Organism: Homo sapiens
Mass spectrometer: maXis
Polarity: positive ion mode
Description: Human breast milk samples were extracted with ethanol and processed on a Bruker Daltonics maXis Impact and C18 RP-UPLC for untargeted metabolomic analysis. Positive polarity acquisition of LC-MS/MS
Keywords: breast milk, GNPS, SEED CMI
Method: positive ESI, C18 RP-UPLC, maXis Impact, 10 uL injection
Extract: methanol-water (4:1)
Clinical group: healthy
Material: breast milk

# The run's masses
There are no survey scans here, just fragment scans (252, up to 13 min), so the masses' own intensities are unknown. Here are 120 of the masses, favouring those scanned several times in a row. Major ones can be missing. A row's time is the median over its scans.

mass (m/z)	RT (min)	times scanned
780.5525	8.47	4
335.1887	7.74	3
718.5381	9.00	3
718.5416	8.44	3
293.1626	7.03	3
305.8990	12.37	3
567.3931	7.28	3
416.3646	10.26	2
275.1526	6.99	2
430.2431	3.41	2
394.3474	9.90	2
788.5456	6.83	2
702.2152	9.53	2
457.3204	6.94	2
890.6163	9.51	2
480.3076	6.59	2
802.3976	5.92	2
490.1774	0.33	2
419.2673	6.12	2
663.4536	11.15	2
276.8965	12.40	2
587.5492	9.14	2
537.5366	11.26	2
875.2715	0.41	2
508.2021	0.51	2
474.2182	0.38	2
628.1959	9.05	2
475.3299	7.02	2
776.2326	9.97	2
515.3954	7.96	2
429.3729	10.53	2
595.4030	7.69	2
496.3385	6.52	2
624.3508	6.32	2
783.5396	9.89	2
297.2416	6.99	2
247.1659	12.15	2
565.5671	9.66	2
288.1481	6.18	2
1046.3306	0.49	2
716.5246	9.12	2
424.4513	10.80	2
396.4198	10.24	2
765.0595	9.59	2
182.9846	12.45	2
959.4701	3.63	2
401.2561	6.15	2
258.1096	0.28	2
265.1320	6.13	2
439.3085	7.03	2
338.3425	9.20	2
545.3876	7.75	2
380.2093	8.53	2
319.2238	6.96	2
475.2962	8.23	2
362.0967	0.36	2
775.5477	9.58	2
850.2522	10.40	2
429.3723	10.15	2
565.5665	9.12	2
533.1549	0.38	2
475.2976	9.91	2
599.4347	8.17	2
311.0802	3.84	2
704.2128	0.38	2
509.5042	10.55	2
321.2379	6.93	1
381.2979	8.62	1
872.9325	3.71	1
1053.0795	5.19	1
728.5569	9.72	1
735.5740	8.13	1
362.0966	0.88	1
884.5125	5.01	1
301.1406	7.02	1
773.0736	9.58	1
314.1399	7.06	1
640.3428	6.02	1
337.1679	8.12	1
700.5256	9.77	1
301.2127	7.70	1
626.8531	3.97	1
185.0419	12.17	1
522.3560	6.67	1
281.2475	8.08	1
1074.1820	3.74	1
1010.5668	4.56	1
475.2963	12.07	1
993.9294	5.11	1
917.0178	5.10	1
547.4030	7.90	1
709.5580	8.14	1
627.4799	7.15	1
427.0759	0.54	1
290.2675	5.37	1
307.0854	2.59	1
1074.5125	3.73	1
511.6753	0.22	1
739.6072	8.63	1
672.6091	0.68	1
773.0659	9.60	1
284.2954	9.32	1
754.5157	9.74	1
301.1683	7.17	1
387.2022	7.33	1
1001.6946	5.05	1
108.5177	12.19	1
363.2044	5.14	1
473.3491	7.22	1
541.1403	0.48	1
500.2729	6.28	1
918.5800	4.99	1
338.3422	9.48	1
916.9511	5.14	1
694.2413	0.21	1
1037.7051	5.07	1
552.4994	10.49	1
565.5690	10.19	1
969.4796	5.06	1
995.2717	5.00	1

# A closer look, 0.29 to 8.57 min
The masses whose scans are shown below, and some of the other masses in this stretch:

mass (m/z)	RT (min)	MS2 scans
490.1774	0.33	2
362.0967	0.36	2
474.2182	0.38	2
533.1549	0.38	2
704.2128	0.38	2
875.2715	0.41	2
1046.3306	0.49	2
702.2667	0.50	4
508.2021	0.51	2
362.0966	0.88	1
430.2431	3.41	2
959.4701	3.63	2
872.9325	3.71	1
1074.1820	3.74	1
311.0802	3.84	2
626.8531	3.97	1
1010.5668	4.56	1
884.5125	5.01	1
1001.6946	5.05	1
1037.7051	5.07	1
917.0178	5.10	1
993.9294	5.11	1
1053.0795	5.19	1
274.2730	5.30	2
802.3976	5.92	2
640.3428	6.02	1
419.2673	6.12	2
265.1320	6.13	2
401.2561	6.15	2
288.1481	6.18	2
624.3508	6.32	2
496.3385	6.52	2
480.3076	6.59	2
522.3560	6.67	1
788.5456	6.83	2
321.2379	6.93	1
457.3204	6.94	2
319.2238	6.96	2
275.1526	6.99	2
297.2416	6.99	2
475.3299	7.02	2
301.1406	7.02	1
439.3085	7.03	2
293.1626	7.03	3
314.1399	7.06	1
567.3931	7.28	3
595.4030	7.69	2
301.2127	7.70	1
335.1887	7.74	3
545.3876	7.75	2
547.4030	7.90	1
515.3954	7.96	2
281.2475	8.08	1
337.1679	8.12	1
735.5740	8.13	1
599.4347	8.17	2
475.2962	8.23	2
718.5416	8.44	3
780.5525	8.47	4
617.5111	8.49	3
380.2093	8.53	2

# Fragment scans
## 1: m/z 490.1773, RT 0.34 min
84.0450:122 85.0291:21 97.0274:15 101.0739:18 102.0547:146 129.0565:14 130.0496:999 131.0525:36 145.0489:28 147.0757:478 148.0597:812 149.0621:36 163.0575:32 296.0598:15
Likely magnesium adduct ion: MgC17H30N4O11+.

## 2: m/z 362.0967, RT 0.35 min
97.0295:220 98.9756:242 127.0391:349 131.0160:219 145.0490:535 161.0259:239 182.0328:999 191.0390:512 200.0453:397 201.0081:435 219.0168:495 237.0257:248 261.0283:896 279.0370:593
Mass differences fit C6H10O5 to 200.0453, C6H12O6 to 182.0328. Small ions: 127.0391 C6H7O3+.

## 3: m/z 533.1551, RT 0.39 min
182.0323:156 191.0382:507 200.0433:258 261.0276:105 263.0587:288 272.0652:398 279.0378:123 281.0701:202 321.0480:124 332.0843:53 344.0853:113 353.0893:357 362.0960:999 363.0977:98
Candidate ion formulas, none certain: C20H29N4O11S+, score 0.14.

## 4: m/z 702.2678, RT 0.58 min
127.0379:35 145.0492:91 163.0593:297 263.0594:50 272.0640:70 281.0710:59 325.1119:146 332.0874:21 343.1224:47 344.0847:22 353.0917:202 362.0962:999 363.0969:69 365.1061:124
Best ion formula, uncertain: C24H48NO22+. Another ion of the same compound would help confirm this.

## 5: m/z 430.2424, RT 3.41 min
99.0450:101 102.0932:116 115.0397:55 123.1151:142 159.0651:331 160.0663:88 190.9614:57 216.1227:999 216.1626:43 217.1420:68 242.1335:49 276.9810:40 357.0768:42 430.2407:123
Best ion formula, uncertain: C21H36NO8+. A better scan would help confirm this.
Peak formulas, by exact mass:
  99.0450 C5H7O2+
  115.0397 C5H7O3+
  159.0651 C7H11O4+
  216.1227 C10H18NO4+
  430.2407 C21H36NO8+ precursor

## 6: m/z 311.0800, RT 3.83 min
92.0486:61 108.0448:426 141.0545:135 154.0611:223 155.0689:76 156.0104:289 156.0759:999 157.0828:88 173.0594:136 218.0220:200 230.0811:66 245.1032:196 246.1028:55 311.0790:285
[M+H]+ of C12H14N4O4S, probably Sulfadimethoxine, COc1cc(NS(=O)(=O)c2ccc(N)cc2)nc(OC)n1. Class: Benzene and substituted derivatives.
Chance of each structure for C12H14N4O4S [M+H]+:
  Sulfadimethoxine, COc1cc(NS(=O)(=O)c2ccc(N)cc2)nc(OC)n1 (0.77)
  sulphamoprine, COc1cc(OC)nc(NS(=O)(=O)c2ccc(N)cc2)n1 (0.09)
  Sulfadoxine, COc1ncnc(NS(=O)(=O)c2ccc(N)cc2)c1OC (0.05)
  not listed (0.09)
Peak formulas, by exact mass:
  92.0486 C6H6N+ from *c1ccc(N)cc1
  108.0448 C6H6NO+
  141.0545 C7H9O3+
  154.0611 C6H8N3O2+ from *Nc1cc(OC)nc(OC)n1
  156.0759 C6H10N3O2+ from *Nc1cc(OC)nc(OC)n1
  218.0220 C6H8N3O4S+ from *S(=O)(=O)Nc1cc(OC)nc(OC)n1
  245.1032 C12H13N4O2+ (loss of H2O2S)
  311.0790 C12H15N4O4S+ precursor

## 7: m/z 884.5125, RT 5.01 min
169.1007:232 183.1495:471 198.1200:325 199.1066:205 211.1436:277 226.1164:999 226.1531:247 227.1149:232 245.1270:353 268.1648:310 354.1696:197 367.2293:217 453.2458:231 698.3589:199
Small ions: 169.1007 C13H13+.

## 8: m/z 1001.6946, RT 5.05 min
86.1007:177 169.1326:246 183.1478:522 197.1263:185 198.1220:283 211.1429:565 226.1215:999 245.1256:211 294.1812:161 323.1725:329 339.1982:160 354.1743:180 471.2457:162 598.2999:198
No annotation.

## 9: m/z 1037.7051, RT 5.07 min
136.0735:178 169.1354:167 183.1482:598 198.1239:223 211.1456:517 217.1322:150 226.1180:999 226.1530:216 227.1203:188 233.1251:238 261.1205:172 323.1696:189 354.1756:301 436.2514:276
Unknown.

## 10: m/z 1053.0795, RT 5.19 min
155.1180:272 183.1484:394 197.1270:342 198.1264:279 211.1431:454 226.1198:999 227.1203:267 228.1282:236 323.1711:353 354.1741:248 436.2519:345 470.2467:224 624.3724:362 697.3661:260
Small ions: 155.1180 C8H15N2O+.

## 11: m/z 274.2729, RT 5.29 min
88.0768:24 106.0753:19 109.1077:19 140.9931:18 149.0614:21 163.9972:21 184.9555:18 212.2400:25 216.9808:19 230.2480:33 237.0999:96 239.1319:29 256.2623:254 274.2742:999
The ion is C16H36NO2+. A better scan would help confirm this.
Chance of each structure:
  Palmitic acid, CCCCCCCCCCCCCCCC(=O)O as [M+NH4]+ (0.21)
  Lauryldiethanolamine, CCCCCCCCCCCCN(CCO)CCO as [M+H]+ (0.05)
  not listed (0.74)
Peak formulas, by exact mass:
  230.2480 C14H32NO+ (loss of C2H4O)
  256.2623 C16H34NO+ (loss of H2O)
  274.2742 C16H36NO2+ precursor

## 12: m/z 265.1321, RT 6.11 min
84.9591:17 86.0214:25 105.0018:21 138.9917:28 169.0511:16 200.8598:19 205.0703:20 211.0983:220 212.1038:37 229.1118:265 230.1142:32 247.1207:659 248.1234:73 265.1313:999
Mass differences fit H2O to 247.1207, 2 H2O to 229.1118.

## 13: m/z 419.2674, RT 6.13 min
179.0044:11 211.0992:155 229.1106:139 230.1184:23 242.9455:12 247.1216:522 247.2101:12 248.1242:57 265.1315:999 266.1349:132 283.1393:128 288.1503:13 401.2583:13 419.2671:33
Candidate ion formulas, none certain: C19H39N4O4S+, score 0.09.

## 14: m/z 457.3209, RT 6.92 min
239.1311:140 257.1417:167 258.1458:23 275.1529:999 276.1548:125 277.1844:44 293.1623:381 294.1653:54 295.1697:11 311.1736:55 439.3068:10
Candidate ion formulas, none certain: C24H46N2O4P+, score 0.10.

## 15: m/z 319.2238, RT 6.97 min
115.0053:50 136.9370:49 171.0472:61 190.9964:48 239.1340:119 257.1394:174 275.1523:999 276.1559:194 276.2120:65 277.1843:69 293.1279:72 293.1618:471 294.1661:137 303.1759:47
The ion is C18H32NaO3+. Another ion of the same compound would help confirm this. Some main peaks are unassigned, so the spectrum may be mixed.

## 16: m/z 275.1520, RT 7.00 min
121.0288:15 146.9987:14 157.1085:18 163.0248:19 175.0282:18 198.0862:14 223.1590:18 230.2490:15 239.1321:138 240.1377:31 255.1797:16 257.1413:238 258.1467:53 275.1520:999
Candidate ion formulas, none certain: C13H24ClN2O2+, score 0.13. Mass differences fit H2O to 257.1413, 2 H2O to 239.1321.

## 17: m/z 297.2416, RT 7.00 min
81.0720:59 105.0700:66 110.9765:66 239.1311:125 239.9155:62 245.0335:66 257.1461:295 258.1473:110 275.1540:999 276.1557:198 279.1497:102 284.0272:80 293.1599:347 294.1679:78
The ion is C18H33O3+. A better scan would help confirm this. Some main peaks are unassigned, so the spectrum may be mixed.

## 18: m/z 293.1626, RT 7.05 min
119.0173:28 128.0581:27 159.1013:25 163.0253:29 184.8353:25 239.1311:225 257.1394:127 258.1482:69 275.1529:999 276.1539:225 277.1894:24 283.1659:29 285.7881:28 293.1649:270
Mass differences fit H2O to 275.1529, 3 H2O to 239.1311.

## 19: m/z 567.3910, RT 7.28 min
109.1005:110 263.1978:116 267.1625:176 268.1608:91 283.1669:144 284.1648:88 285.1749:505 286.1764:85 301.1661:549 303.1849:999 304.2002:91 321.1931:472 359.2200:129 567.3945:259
Small ions: 109.1005 C8H13+.

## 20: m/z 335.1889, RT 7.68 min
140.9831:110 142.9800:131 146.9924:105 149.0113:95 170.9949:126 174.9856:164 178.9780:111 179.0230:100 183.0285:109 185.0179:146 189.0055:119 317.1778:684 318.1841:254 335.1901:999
Mass differences fit H2O to 317.1778.

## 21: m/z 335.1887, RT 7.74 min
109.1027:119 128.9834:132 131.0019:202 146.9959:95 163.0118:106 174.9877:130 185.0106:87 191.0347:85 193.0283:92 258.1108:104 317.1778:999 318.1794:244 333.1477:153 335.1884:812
Mass differences fit H2O to 317.1778.

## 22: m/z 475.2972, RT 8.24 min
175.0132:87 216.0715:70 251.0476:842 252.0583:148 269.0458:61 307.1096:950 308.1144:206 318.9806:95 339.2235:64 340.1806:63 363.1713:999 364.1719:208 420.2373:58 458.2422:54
Ion C28H44O4P+, likely [M+H]+ of C28H43O4P; structure open.
Peak formulas, by exact mass:
  251.0476 C12H12O4P+
  307.1096 C16H20O4P+
  363.1713 C20H28O4P+

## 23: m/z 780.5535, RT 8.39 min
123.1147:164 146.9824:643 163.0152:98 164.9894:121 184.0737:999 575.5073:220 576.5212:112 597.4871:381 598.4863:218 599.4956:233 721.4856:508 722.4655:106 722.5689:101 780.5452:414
Tentatively the lipid PC 36:5 (C44H78NO8P, [M+H]+).
Peak formulas, by exact mass:
  163.0152 C5H8O4P+
  184.0737 C5H15NO4P+
  575.5073 C40H65NO+•
  780.5452 C44H79NO8P+ precursor

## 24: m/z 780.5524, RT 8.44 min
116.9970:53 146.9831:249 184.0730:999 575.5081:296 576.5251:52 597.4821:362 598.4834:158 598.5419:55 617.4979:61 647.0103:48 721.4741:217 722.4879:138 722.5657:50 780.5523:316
Best ion formula, uncertain: C42H80NNaO8P+.
Peak formulas, by exact mass:
  575.5081 C40H65NO+•
  721.4741 C39H71NaO8P+ (loss of C3H9N)
  722.4879 C39H72NaO8P+•
  780.5523 C42H80NNaO8P+ precursor

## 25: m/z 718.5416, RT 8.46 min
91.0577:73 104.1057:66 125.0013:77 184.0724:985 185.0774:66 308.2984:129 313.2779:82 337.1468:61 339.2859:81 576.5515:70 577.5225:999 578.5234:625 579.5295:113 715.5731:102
The ion is C39H77NO8P+. A better scan would help confirm this.

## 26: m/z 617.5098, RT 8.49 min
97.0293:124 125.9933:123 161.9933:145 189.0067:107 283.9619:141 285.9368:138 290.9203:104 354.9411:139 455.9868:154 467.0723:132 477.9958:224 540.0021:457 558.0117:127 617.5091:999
Best ion formula, uncertain: C37H70NaO5+. A better scan would help confirm this. Some main peaks are unassigned, so the spectrum may be mixed.

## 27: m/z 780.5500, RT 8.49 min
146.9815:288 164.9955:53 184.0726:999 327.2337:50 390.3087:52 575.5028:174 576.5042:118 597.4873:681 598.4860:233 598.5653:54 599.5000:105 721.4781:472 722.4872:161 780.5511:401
Best ion formula, uncertain: C42H80NNaO8P+. Class: Glycerophospholipids.
Peak formulas, by exact mass:
  146.9815 C2H5NaO4P+
  599.5000 C37H68NaO4+
  721.4781 C39H71NaO8P+ (loss of C3H9N)
  722.4872 C39H72NaO8P+•
  780.5511 C42H80NNaO8P+ precursor

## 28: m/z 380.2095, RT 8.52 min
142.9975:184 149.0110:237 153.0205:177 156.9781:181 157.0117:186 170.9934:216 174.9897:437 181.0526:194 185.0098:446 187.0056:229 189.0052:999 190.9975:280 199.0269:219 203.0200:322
Likely metal adduct ion.

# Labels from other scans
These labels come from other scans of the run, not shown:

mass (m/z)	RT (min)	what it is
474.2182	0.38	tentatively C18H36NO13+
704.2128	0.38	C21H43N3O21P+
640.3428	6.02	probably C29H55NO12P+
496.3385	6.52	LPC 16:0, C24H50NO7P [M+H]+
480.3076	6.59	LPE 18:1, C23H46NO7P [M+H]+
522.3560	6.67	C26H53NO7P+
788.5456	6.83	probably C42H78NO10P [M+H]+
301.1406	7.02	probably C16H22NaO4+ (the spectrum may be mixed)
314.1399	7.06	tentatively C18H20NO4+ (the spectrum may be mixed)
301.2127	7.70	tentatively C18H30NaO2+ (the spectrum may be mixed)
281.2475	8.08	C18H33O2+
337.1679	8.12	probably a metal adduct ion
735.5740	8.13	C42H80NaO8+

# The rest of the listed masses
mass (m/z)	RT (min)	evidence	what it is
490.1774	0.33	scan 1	probably a magnesium adduct ion
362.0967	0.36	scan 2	not assigned
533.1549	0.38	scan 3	not assigned
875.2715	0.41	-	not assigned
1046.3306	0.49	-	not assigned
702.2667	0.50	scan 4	tentatively C24H48NO22+
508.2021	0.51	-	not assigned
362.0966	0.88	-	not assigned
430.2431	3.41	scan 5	tentatively C21H36NO8+
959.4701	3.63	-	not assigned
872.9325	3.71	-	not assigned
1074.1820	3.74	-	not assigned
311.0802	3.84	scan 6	likely Sulfadimethoxine, C12H14N4O4S [M+H]+, often an added standard
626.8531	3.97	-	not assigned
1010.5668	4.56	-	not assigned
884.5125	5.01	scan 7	not assigned
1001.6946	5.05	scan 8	not assigned
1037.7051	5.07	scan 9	not assigned
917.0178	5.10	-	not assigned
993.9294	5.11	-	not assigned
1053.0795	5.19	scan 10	not assigned
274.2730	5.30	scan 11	probably C16H36NO2+
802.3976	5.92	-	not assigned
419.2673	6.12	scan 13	not assigned
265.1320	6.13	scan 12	not assigned
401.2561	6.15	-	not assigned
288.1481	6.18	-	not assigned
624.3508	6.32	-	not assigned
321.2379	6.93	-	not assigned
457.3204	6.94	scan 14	not assigned
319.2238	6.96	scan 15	probably C18H32NaO3+ (the spectrum may be mixed)
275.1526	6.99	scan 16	not assigned
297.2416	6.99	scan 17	probably C18H33O3+ (the spectrum may be mixed)
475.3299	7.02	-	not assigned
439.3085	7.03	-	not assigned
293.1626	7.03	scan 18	not assigned
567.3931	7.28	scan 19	not assigned
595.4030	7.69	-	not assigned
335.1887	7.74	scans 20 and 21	not assigned
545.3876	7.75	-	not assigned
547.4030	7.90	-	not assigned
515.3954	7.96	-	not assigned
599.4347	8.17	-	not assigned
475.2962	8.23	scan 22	probably C28H43O4P [M+H]+
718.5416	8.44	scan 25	probably C39H77NO8P+
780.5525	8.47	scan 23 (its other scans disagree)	tentatively PC 36:5, C44H78NO8P [M+H]+
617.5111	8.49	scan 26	tentatively C37H70NaO5+ (the spectrum may be mixed)
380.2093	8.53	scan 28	probably a metal adduct ion